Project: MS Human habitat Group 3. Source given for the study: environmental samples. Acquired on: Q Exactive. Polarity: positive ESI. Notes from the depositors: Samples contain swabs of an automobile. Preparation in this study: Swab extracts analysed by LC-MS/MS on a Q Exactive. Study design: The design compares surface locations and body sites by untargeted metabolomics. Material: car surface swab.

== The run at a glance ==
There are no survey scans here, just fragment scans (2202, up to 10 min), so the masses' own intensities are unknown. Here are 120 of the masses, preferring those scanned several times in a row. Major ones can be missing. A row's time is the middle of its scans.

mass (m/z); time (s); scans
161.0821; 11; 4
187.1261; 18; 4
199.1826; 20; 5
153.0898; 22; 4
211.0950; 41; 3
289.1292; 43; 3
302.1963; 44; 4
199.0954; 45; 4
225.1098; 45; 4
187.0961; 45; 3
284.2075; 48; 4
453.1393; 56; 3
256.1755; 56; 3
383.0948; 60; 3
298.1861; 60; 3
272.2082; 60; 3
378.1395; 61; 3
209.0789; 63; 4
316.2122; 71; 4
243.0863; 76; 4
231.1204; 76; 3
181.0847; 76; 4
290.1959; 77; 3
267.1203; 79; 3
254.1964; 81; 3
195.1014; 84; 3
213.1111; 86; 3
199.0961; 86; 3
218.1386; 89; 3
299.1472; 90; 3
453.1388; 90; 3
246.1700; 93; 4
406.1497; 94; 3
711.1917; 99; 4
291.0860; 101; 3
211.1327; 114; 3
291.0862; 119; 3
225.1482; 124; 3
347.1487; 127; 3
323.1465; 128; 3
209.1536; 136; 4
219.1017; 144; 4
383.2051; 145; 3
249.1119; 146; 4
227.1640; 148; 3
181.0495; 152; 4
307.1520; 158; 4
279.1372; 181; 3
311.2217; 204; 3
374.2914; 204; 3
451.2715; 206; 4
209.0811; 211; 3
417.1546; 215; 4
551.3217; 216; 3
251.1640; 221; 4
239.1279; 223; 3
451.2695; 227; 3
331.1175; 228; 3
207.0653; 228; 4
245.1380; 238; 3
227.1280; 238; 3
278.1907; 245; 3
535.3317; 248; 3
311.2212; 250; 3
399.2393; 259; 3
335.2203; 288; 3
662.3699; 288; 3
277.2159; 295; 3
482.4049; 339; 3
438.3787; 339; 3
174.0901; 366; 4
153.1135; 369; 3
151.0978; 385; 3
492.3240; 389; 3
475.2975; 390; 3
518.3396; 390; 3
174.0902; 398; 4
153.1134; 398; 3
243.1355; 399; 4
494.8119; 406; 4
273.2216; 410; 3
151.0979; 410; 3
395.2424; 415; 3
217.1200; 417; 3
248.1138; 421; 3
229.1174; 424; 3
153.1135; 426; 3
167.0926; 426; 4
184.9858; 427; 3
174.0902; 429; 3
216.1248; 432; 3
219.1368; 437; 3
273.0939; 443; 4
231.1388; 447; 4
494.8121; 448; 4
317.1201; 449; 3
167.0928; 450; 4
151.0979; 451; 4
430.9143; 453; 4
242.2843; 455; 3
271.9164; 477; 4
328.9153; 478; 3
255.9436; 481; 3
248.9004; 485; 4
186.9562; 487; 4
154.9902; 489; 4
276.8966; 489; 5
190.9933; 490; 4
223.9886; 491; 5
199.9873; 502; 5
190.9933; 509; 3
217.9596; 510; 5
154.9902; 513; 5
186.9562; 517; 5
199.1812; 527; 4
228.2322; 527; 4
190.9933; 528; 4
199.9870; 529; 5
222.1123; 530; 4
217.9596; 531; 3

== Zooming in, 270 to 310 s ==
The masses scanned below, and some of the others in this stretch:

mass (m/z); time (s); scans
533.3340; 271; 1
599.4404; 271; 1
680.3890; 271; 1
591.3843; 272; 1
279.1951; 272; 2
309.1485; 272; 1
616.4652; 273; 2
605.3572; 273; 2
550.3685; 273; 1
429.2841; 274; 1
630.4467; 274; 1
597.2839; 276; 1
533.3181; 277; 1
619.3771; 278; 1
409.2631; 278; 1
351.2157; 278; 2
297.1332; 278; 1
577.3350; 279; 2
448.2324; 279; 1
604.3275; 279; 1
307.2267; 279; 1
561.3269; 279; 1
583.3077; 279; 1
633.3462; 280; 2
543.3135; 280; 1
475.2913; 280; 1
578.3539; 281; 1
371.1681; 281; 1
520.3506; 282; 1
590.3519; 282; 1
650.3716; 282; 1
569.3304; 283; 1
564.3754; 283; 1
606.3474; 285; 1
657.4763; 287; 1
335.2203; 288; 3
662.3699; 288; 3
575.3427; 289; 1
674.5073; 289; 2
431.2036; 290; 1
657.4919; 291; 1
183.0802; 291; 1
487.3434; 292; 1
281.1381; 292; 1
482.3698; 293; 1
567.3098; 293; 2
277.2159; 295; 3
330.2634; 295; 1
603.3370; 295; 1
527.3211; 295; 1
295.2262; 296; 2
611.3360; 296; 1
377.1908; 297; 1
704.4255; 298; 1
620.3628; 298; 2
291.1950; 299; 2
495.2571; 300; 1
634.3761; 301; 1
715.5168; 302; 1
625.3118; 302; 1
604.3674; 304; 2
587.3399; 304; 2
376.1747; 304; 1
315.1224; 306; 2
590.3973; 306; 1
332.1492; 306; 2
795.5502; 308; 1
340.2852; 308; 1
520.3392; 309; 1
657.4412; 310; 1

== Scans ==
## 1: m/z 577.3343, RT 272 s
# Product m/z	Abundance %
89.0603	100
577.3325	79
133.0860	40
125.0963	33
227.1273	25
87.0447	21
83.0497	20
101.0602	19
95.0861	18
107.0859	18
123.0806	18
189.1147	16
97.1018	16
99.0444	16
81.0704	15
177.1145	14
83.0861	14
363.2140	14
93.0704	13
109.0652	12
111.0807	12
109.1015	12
Fragments with one fitting formula: 133.0860 C6H13O3+, 111.0807 C7H11O+, 109.1015 C8H13+, 109.0652 C7H9O+, 107.0859 C8H11+, 101.0602 C5H9O2+, 99.0444 C5H7O2+, 97.1018 C7H13+, 95.0861 C7H11+, 93.0704 C7H9+, 89.0603 C4H9O2+, 87.0447 C4H7O2+, 83.0861 C6H11+, 83.0497 C5H7O+, 81.0704 C6H9+. No formula scored well. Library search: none.

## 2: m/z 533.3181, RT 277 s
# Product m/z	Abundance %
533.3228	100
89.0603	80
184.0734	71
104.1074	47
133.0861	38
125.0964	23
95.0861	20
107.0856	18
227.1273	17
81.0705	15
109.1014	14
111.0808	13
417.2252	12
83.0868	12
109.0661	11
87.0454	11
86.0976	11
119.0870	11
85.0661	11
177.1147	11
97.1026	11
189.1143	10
Fragments with one fitting formula: 133.0861 C6H13O3+, 111.0808 C7H11O+, 109.1014 C8H13+, 107.0856 C8H11+, 104.1074 C5H14NO+, 95.0861 C7H11+, 89.0603 C4H9O2+, 81.0705 C6H9+. No formula scored well. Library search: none.

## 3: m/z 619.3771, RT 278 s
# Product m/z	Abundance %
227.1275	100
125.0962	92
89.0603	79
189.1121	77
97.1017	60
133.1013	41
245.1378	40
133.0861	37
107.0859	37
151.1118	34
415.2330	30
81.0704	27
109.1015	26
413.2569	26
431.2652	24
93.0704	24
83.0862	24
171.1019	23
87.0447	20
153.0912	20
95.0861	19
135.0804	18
Fragments with one fitting formula: 171.1019 C9H15O3+, 151.1118 C10H15O+, 133.1013 C10H13+, 133.0861 C6H13O3+, 109.1015 C8H13+, 107.0859 C8H11+, 97.1017 C7H13+, 95.0861 C7H11+, 93.0704 C7H9+, 89.0603 C4H9O2+, 87.0447 C4H7O2+, 83.0862 C6H11+, 81.0704 C6H9+. Tentative formulas, best first: C30H55N2O11+, score 0.08. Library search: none.

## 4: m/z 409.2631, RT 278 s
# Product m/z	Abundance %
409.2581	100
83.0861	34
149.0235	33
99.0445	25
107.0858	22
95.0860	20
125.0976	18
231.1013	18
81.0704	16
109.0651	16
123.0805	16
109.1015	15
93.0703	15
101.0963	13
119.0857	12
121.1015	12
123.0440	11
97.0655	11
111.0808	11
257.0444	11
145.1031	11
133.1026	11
Fragments with one fitting formula: 121.1015 C9H13+, 119.0857 C9H11+, 111.0808 C7H11O+, 109.1015 C8H13+, 109.0651 C7H9O+, 107.0858 C8H11+, 101.0963 C6H13O+, 99.0445 C5H7O2+, 97.0655 C6H9O+, 95.0860 C7H11+, 93.0703 C7H9+, 83.0861 C6H11+, 81.0704 C6H9+. No formula scored well. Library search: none.

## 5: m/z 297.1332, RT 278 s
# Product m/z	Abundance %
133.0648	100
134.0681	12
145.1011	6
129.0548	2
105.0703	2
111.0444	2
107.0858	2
Ion C15H21O6+, likely [M+H]+ of C15H20O6; structure open. (p = 0.93).
Peaks: 145.1011: C11H13+; 133.0648: C9H9O+

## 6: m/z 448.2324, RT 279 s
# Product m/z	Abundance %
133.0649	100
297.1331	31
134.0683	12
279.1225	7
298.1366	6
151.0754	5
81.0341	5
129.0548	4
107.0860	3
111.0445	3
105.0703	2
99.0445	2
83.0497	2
Ion C24H34NO7+, likely [M+NH4]+ of C24H30O7; structure open. (p = 0.91). Likely class: Benzene and substituted derivatives.
Peaks: 297.1331: C15H21O6+; 279.1225: C15H19O5+; 151.0754: C9H11O2+; 133.0649: C9H9O+; 81.0341: C5H5O+

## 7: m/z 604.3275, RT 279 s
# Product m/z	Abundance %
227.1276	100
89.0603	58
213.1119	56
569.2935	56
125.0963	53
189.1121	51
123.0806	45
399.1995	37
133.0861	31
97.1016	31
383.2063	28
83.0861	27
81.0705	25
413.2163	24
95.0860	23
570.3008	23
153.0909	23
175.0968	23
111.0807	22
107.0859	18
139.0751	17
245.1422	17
Fragments with one fitting formula: 133.0861 C6H13O3+, 111.0807 C7H11O+, 107.0859 C8H11+, 97.1016 C7H13+, 95.0860 C7H11+, 89.0603 C4H9O2+, 83.0861 C6H11+, 81.0705 C6H9+. No formula scored well. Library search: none.

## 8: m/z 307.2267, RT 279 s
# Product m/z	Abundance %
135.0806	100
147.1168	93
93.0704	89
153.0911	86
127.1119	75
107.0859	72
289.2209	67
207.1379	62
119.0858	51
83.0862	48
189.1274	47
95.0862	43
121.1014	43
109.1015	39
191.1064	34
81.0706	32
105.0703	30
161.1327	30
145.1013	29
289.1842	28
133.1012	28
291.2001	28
Ion C19H31O3+, likely [M+H]+ of C19H30O3; structure open. (p = 0.80).
Peaks: 207.1379: C13H19O2+; 191.1064: C12H15O2+; 189.1274: C13H17O+; 161.1327: C12H17+; 153.0911: C9H13O2+; 147.1168: C11H15+; 145.1013: C11H13+; 133.1012: C10H13+; 127.1119: C8H15O+; 121.1014: C9H13+; 119.0858: C9H11+; 109.1015: C8H13+; 107.0859: C8H11+; 105.0703: C8H9+; 95.0862: C7H11+; 93.0704: C7H9+; 83.0862: C6H11+; 81.0706: C6H9+

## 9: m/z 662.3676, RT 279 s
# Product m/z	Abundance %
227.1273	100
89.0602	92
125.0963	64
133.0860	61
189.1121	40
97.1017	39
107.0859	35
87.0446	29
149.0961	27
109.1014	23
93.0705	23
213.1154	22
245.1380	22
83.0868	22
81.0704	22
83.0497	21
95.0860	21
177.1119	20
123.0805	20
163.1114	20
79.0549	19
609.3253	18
Fragments with one fitting formula: 149.0961 C10H13O+, 133.0860 C6H13O3+, 109.1014 C8H13+, 107.0859 C8H11+, 97.1017 C7H13+, 95.0860 C7H11+, 93.0705 C7H9+, 89.0602 C4H9O2+, 87.0446 C4H7O2+, 83.0497 C5H7O+, 81.0704 C6H9+, 79.0549 C6H7+. Tentative formulas, best first: C39H52NO8+, score 0.25. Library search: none.

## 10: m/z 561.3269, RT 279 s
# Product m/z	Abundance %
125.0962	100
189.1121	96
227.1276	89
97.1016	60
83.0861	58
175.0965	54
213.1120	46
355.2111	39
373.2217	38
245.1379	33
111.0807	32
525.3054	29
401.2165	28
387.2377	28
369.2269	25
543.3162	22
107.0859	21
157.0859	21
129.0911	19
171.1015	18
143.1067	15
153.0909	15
Best ion formula, uncertain: C28H49O11+.
Peaks: 543.3162: C28H47O10+ loss of H2O; 525.3054: C28H45O9+ loss of 2 H2O; 401.2165: C20H33O8+; 387.2377: C20H35O7+; 373.2217: C19H33O7+; 369.2269: C20H33O6+; 355.2111: C19H31O6+; 245.1379: C12H21O5+; 227.1276: C12H19O4+; 213.1120: C11H17O4+; 189.1121: C9H17O4+; 175.0965: C8H15O4+; 171.1015: C9H15O3+; 157.0859: C8H13O3+; 153.0909: C9H13O2+; 143.1067: C8H15O2+; 129.0911: C7H13O2+; 111.0807: C7H11O+; 107.0859: C8H11+; 97.1016: C7H13+; 83.0861: C6H11+

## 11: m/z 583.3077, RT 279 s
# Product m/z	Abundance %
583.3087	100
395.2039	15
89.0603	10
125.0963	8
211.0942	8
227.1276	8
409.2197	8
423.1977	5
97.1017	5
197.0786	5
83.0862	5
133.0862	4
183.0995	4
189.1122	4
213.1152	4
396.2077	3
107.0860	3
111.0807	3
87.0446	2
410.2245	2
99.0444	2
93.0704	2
Best ion formula, uncertain: C28H48NaO11+. (p = 0.57).
Peaks: 583.3087: C28H48NaO11+ (precursor); 409.2197: C20H34NaO7+; 395.2039: C19H32NaO7+; 227.1276: C12H19O4+; 211.0942: C9H16NaO4+; 197.0786: C8H14NaO4+; 189.1122: C9H17O4+; 183.0995: C8H16NaO3+; 133.0862: C6H13O3+; 111.0807: C7H11O+; 107.0860: C8H11+; 99.0444: C5H7O2+; 97.1017: C7H13+; 93.0704: C7H9+; 89.0603: C4H9O2+; 87.0446: C4H7O2+; 83.0862: C6H11+

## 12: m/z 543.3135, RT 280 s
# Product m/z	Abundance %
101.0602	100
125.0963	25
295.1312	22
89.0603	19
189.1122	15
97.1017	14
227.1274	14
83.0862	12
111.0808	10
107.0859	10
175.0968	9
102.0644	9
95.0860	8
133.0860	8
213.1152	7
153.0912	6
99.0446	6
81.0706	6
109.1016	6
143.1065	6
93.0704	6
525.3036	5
Best ion formula, uncertain: C28H47O10+. This scan alone may not settle the call. (p = 0.78).
Peaks: 227.1274: C12H19O4+; 189.1122: C9H17O4+; 175.0968: C8H15O4+; 153.0912: C9H13O2+; 143.1065: C8H15O2+; 133.0860: C6H13O3+; 111.0808: C7H11O+; 109.1016: C8H13+; 107.0859: C8H11+; 101.0602: C5H9O2+; 99.0446: C5H7O2+; 97.1017: C7H13+; 95.0860: C7H11+; 93.0704: C7H9+; 89.0603: C4H9O2+; 83.0862: C6H11+; 81.0706: C6H9+

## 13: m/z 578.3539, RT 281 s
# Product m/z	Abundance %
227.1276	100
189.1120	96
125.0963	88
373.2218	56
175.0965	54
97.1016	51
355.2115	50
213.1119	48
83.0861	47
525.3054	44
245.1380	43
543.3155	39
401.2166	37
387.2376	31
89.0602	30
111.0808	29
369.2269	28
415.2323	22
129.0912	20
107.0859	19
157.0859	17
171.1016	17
Best ion formula, uncertain: C28H52NO11+.
Peaks: 543.3155: C28H47O10+ loss of H2O + NH3; 525.3054: C28H45O9+ loss of 2 H2O + NH3; 415.2323: C21H35O8+; 401.2166: C20H33O8+; 387.2376: C20H35O7+; 373.2218: C19H33O7+; 369.2269: C20H33O6+; 355.2115: C19H31O6+; 245.1380: C12H21O5+; 227.1276: C12H19O4+; 213.1119: C11H17O4+; 189.1120: C9H17O4+; 175.0965: C8H15O4+; 171.1016: C9H15O3+; 157.0859: C8H13O3+; 129.0912: C7H13O2+; 111.0808: C7H11O+; 107.0859: C8H11+; 97.1016: C7H13+; 89.0602: C4H9O2+; 83.0861: C6H11+

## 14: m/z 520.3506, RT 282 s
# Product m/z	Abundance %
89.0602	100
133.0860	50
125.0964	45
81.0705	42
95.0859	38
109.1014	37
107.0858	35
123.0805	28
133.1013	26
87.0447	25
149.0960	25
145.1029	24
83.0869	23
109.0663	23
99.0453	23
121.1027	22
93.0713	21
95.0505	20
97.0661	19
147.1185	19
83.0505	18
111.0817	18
Fragments with one fitting formula: 133.1013 C10H13+, 133.0860 C6H13O3+, 109.1014 C8H13+, 107.0858 C8H11+, 95.0859 C7H11+, 89.0602 C4H9O2+, 87.0447 C4H7O2+, 81.0705 C6H9+. No formula scored well. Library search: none. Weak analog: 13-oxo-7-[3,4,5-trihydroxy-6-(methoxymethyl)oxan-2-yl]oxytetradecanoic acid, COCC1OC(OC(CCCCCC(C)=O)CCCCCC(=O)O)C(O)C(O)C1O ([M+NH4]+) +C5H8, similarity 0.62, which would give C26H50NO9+.

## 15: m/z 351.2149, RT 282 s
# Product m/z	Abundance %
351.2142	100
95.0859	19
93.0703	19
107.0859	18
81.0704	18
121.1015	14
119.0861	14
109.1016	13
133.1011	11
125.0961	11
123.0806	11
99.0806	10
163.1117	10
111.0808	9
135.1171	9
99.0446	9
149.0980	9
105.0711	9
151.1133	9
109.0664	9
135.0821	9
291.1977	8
Best ion formula, uncertain: C18H32NaO5+.

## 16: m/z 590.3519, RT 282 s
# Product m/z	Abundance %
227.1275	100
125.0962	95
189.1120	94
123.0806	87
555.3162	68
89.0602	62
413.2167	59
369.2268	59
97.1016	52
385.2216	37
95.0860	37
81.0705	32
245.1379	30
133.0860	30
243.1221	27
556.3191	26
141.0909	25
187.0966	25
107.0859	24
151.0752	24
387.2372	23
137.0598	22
Best ion formula, uncertain: C29H52NO11+. (p = 0.67).
Peaks: 555.3162: C29H47O10+ loss of H2O + NH3; 413.2167: C21H33O8+; 387.2372: C20H35O7+; 385.2216: C20H33O7+; 369.2268: C20H33O6+; 245.1379: C12H21O5+; 243.1221: C12H19O5+; 227.1275: C12H19O4+; 189.1120: C9H17O4+; 187.0966: C9H15O4+; 151.0752: C9H11O2+; 141.0909: C8H13O2+; 137.0598: C8H9O2+; 133.0860: C6H13O3+; 107.0859: C8H11+; 97.1016: C7H13+; 95.0860: C7H11+; 89.0602: C4H9O2+; 81.0705: C6H9+

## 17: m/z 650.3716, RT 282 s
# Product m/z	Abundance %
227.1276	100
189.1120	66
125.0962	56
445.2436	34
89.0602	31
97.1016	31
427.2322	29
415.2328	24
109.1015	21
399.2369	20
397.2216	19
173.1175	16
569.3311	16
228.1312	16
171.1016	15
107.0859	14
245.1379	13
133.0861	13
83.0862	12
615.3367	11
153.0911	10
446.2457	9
Best ion formula, uncertain: C31H56NO13+.
Peaks: 615.3367: C31H51O12+ loss of H2O + NH3; 569.3311: C30H49O10+; 445.2436: C22H37O9+; 427.2322: C22H35O8+; 415.2328: C21H35O8+; 399.2369: C21H35O7+; 397.2216: C21H33O7+; 245.1379: C12H21O5+; 227.1276: C12H19O4+; 189.1120: C9H17O4+; 173.1175: C9H17O3+; 171.1016: C9H15O3+; 153.0911: C9H13O2+; 133.0861: C6H13O3+; 109.1015: C8H13+; 107.0859: C8H11+; 97.1016: C7H13+; 89.0602: C4H9O2+; 83.0862: C6H11+

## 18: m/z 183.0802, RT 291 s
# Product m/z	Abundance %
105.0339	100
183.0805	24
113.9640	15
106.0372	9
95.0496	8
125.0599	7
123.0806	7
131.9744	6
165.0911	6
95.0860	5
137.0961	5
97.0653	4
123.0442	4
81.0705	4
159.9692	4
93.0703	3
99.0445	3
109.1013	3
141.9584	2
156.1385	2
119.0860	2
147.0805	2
Best structure, with high confidence: Benzophenone, O=C(c1ccccc1)c1ccccc1 (C13H10O, [M+H]+). (p = 0.94). Likely class: Benzene and substituted derivatives.
Structure candidates for C13H10O [M+H]+, most likely first: Benzophenone, O=C(c1ccccc1)c1ccccc1, p=0.94; not listed, p=0.06
Peaks: 183.0805: C13H11O+ (precursor); 105.0339: C7H5O+ benzoyl; 95.0496: C6H7O+ loss of C7H4

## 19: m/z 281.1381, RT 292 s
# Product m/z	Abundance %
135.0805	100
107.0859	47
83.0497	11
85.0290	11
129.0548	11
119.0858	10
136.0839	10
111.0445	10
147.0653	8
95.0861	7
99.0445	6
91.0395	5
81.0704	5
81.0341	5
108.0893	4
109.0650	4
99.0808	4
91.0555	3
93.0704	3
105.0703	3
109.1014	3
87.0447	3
Ion formula C15H21O5+; adduct and structure open. (p = 0.99).
Structure candidates for C15H22O6 [M+H-H2O]+, most likely first: Cc1ccc(C2OC(CO)C(O)C(C(O)CO)O2)cc1C, p=0.09; Cc1ccc(C2OCC(O)C(C(O)C(O)CO)O2)c(C)c1, p=0.05; not listed, p=0.86
Peaks: 147.0653: C6H11O4+; 129.0548: C6H9O3+; 119.0858: C9H11+; 111.0445: C6H7O2+; 109.0650: C7H9O+; 107.0859: C8H11+; 99.0445: C5H7O2+; 95.0861: C7H11+; 91.0395: C3H7O3+; 85.0290: C4H5O2+; 83.0497: C5H7O+; 81.0704: C6H9+; 81.0341: C5H5O+

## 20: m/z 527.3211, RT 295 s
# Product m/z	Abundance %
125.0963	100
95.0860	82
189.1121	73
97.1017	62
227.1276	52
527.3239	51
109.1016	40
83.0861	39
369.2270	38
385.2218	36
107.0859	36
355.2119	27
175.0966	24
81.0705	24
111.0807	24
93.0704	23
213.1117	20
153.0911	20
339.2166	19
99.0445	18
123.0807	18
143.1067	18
Level 4: C28H47O9+.
Peaks: 527.3239: C28H47O9+ (precursor); 385.2218: C20H33O7+; 369.2270: C20H33O6+; 355.2119: C19H31O6+; 339.2166: C19H31O5+; 227.1276: C12H19O4+; 213.1117: C11H17O4+; 189.1121: C9H17O4+; 175.0966: C8H15O4+; 153.0911: C9H13O2+; 143.1067: C8H15O2+; 111.0807: C7H11O+; 109.1016: C8H13+; 107.0859: C8H11+; 99.0445: C5H7O2+; 97.1017: C7H13+; 95.0860: C7H11+; 93.0704: C7H9+; 83.0861: C6H11+; 81.0705: C6H9+

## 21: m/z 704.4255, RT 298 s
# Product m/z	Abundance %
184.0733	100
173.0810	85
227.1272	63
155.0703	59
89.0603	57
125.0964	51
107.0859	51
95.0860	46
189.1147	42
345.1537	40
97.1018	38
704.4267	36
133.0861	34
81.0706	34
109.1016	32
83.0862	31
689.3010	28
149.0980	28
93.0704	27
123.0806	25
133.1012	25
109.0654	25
Formula only (level 4): ion C39H63NO8P+; adduct uncertain.
Peaks: 704.4267: C39H63NO8P+ (precursor); 227.1272: C12H19O4+; 189.1147: C12H15NO+•; 184.0733: C5H15NO4P+; 173.0810: C8H13O4+; 155.0703: C8H11O3+; 133.1012: C10H13+; 109.1016: C8H13+; 109.0654: C7H9O+; 107.0859: C8H11+; 97.1018: C7H13+; 95.0860: C7H11+; 93.0704: C7H9+; 83.0862: C6H11+; 81.0706: C6H9+

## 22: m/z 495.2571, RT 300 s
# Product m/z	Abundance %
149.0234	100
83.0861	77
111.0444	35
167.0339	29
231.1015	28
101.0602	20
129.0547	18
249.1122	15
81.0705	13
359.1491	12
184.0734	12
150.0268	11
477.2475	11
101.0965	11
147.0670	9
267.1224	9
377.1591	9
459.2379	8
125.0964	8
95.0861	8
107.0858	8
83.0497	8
Ion C26H39O9+, likely [M+H]+ of C26H38O9; structure open. (p = 0.87).
Structure candidates for C26H38O9 [M+H]+, most likely first: O=C(O)CCCCC(=O)OCCCCCCOC(=O)c1ccc(C(=O)OCCCCCCO)cc1, p=0.13; not listed, p=0.87
Peaks: 477.2475: C26H37O8+ loss of H2O; 459.2379: C26H35O7+ loss of 2 H2O; 377.1591: C20H25O7+; 267.1224: C14H19O5+; 249.1122: C14H17O4+; 231.1015: C14H15O3+; 167.0339: C8H7O4+; 149.0234: C8H5O3+; 129.0547: C6H9O3+; 111.0444: C6H7O2+; 107.0858: C8H11+; 101.0965: C6H13O+; 101.0602: C5H9O2+; 95.0861: C7H11+; 83.0861: C6H11+; 83.0497: C5H7O+; 81.0705: C6H9+

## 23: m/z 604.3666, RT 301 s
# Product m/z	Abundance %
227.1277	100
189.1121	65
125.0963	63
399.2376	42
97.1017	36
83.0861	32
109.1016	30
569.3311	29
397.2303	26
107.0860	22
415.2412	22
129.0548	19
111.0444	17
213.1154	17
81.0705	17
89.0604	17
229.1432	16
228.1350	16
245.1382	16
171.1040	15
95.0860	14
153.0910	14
Ion formula C30H54NO11+; adduct and structure open. (p = 0.98).
Peaks: 569.3311: C30H49O10+ loss of H2O + NH3; 399.2376: C21H35O7+; 245.1382: C12H21O5+; 229.1432: C12H21O4+; 227.1277: C12H19O4+; 213.1154: C14H15NO+•; 189.1121: C9H17O4+; 171.1040: C12H13N+•; 153.0910: C9H13O2+; 129.0548: C6H9O3+; 111.0444: C6H7O2+; 109.1016: C8H13+; 107.0860: C8H11+; 97.1017: C7H13+; 95.0860: C7H11+; 89.0604: C4H9O2+; 83.0861: C6H11+; 81.0705: C6H9+

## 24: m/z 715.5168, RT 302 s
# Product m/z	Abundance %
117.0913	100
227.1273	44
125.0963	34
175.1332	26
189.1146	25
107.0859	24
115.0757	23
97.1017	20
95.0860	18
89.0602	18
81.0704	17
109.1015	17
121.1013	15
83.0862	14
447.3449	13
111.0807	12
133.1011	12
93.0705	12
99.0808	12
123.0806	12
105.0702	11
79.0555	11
[M+H]+ of C36H74O13; a weak lead is PPG (12), CC(O)COC(C)COC(C)COC(C)COC(C)COC(C)COC(C)COC(C)COC(C)COC(C)COC(C)COC(C)CO or something close to it. This scan alone may not settle the call. (p = 0.54).
Structure candidates for C36H74O13 [M+H]+, most likely first: PPG (12), CC(O)COC(C)COC(C)COC(C)COC(C)COC(C)COC(C)COC(C)COC(C)COC(C)COC(C)COC(C)CO, p=0.43; not listed, p=0.57
Peaks: 227.1273: C12H19O4+; 175.1332: C9H19O3+; 133.1011: C10H13+; 121.1013: C9H13+; 117.0913: C6H13O2+; 115.0757: C6H11O2+; 111.0807: C7H11O+; 109.1015: C8H13+; 107.0859: C8H11+; 105.0702: C8H9+; 99.0808: C6H11O+; 97.1017: C7H13+; 95.0860: C7H11+; 93.0705: C7H9+; 89.0602: C4H9O2+; 83.0862: C6H11+; 81.0704: C6H9+

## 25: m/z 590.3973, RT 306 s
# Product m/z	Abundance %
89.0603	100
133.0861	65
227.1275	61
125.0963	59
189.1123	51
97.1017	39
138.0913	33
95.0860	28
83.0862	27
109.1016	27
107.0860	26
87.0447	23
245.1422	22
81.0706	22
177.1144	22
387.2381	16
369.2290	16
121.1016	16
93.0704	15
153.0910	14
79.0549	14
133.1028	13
Fragments with one fitting formula: 133.0861 C6H13O3+, 121.1016 C9H13+, 109.1016 C8H13+, 107.0860 C8H11+, 97.1017 C7H13+, 95.0860 C7H11+, 93.0704 C7H9+, 89.0603 C4H9O2+, 87.0447 C4H7O2+, 83.0862 C6H11+, 81.0706 C6H9+, 79.0549 C6H7+. No formula scored well. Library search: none.

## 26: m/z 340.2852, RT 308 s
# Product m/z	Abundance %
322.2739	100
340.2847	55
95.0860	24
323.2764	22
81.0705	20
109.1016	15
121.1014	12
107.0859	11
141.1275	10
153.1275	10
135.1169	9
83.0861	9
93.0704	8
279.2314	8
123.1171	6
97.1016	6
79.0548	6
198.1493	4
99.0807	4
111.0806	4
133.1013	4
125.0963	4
Ion formula C20H38NO3+; adduct and structure open. (p = 1.00).
Peaks: 340.2847: C20H38NO3+ (precursor); 322.2739: C20H36NO2+ loss of H2O; 279.2314: C18H31O2+ loss of C2H7NO; 198.1493: C11H20NO2+; 153.1275: C10H17O+; 141.1275: C9H17O+; 135.1169: C10H15+; 133.1013: C10H13+; 123.1171: C9H15+; 121.1014: C9H13+; 111.0806: C7H11O+; 109.1016: C8H13+; 107.0859: C8H11+; 99.0807: C6H11O+; 97.1016: C7H13+; 95.0860: C7H11+; 93.0704: C7H9+; 83.0861: C6H11+; 81.0705: C6H9+; 79.0548: C6H7+

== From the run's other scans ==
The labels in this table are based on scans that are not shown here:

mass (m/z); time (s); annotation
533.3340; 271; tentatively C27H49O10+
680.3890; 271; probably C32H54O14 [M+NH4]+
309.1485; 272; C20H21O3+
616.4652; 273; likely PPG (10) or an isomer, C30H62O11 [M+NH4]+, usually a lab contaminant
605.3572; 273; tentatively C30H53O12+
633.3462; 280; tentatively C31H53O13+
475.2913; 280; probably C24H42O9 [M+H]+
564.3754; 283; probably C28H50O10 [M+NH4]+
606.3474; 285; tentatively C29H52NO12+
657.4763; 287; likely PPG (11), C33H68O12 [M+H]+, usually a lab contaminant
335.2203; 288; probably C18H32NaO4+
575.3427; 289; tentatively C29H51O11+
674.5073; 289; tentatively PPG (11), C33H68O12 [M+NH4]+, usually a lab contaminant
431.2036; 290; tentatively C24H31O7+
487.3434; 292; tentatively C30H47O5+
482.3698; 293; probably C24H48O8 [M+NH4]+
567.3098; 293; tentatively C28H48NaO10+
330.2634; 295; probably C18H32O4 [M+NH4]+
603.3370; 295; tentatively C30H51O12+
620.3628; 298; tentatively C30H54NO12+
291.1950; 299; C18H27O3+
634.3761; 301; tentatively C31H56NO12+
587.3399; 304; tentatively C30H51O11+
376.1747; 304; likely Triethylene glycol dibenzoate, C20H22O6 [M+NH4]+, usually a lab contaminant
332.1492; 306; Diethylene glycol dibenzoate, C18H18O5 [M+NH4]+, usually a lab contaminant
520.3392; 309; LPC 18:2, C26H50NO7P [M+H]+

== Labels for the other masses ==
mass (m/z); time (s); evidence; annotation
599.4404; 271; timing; probably [M+H]+ of the molecule that gives 616.4652 (likely PPG (10) or an isomer), usually a lab contaminant
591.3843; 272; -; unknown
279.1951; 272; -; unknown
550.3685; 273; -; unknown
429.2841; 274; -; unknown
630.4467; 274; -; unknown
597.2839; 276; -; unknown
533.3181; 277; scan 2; unknown
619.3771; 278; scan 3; unknown
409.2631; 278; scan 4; unknown
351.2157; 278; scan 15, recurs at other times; tentatively C18H32NaO5+ (perhaps background, or a peak's tail)
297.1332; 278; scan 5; probably C15H20O6 [M+H]+
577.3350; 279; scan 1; unknown
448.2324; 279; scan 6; probably C24H30O7 [M+NH4]+
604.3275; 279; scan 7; unknown
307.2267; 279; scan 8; probably C19H30O3 [M+H]+
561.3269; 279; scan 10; tentatively C28H49O11+
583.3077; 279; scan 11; tentatively C28H48NaO11+
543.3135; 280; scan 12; tentatively C28H47O10+
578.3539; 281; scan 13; tentatively C28H52NO11+
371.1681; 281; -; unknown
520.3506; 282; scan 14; unknown
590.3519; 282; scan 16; tentatively C29H52NO11+
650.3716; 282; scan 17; tentatively C31H56NO13+
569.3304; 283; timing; probably [M+Na]+ of the molecule that gives 564.3754 (C28H50O10)
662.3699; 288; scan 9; unknown
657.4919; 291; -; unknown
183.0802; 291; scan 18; Benzophenone, C13H10O [M+H]+, usually a lab contaminant
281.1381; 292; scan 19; C15H21O5+
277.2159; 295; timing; probably [M+H-2H2O]+ of the molecule that gives 330.2634 (C18H32O4)
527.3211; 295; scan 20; C28H47O9+
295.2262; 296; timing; probably [M+H-H2O]+ of the molecule that gives 330.2634 (C18H32O4)
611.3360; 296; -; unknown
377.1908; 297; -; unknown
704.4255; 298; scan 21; C39H63NO8P+
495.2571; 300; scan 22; probably C26H38O9 [M+H]+
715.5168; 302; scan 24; tentatively PPG (12) or an isomer, C36H74O13 [M+H]+, usually a lab contaminant
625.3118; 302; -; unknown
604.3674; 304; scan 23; C30H54NO11+
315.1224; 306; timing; probably [M+H]+ of the molecule that gives 332.1492 (Diethylene glycol dibenzoate), usually a lab contaminant
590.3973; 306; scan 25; unknown
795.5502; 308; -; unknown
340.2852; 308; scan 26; C20H38NO3+
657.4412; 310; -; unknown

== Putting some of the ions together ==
- At 273 s, 2 masses probably come from one molecule, likely PPG (10) or an isomer (C30H62O11), usually a lab contaminant: 616.4652 [M+NH4]+ and 599.4404 [M+H]+.
- At 283 s, 2 masses probably come from one molecule, C28H50O10: 564.3754 [M+NH4]+ and 569.3304 [M+Na]+.
- At 295 s, 3 masses probably come from one molecule, C18H32O4: 330.2634 [M+NH4]+, 295.2262 [M+H-H2O]+ and 277.2159 [M+H-2H2O]+.
- At 306 s, 2 masses probably come from one molecule, Diethylene glycol dibenzoate (C18H18O5), usually a lab contaminant: 332.1492 [M+NH4]+ and 315.1224 [M+H]+.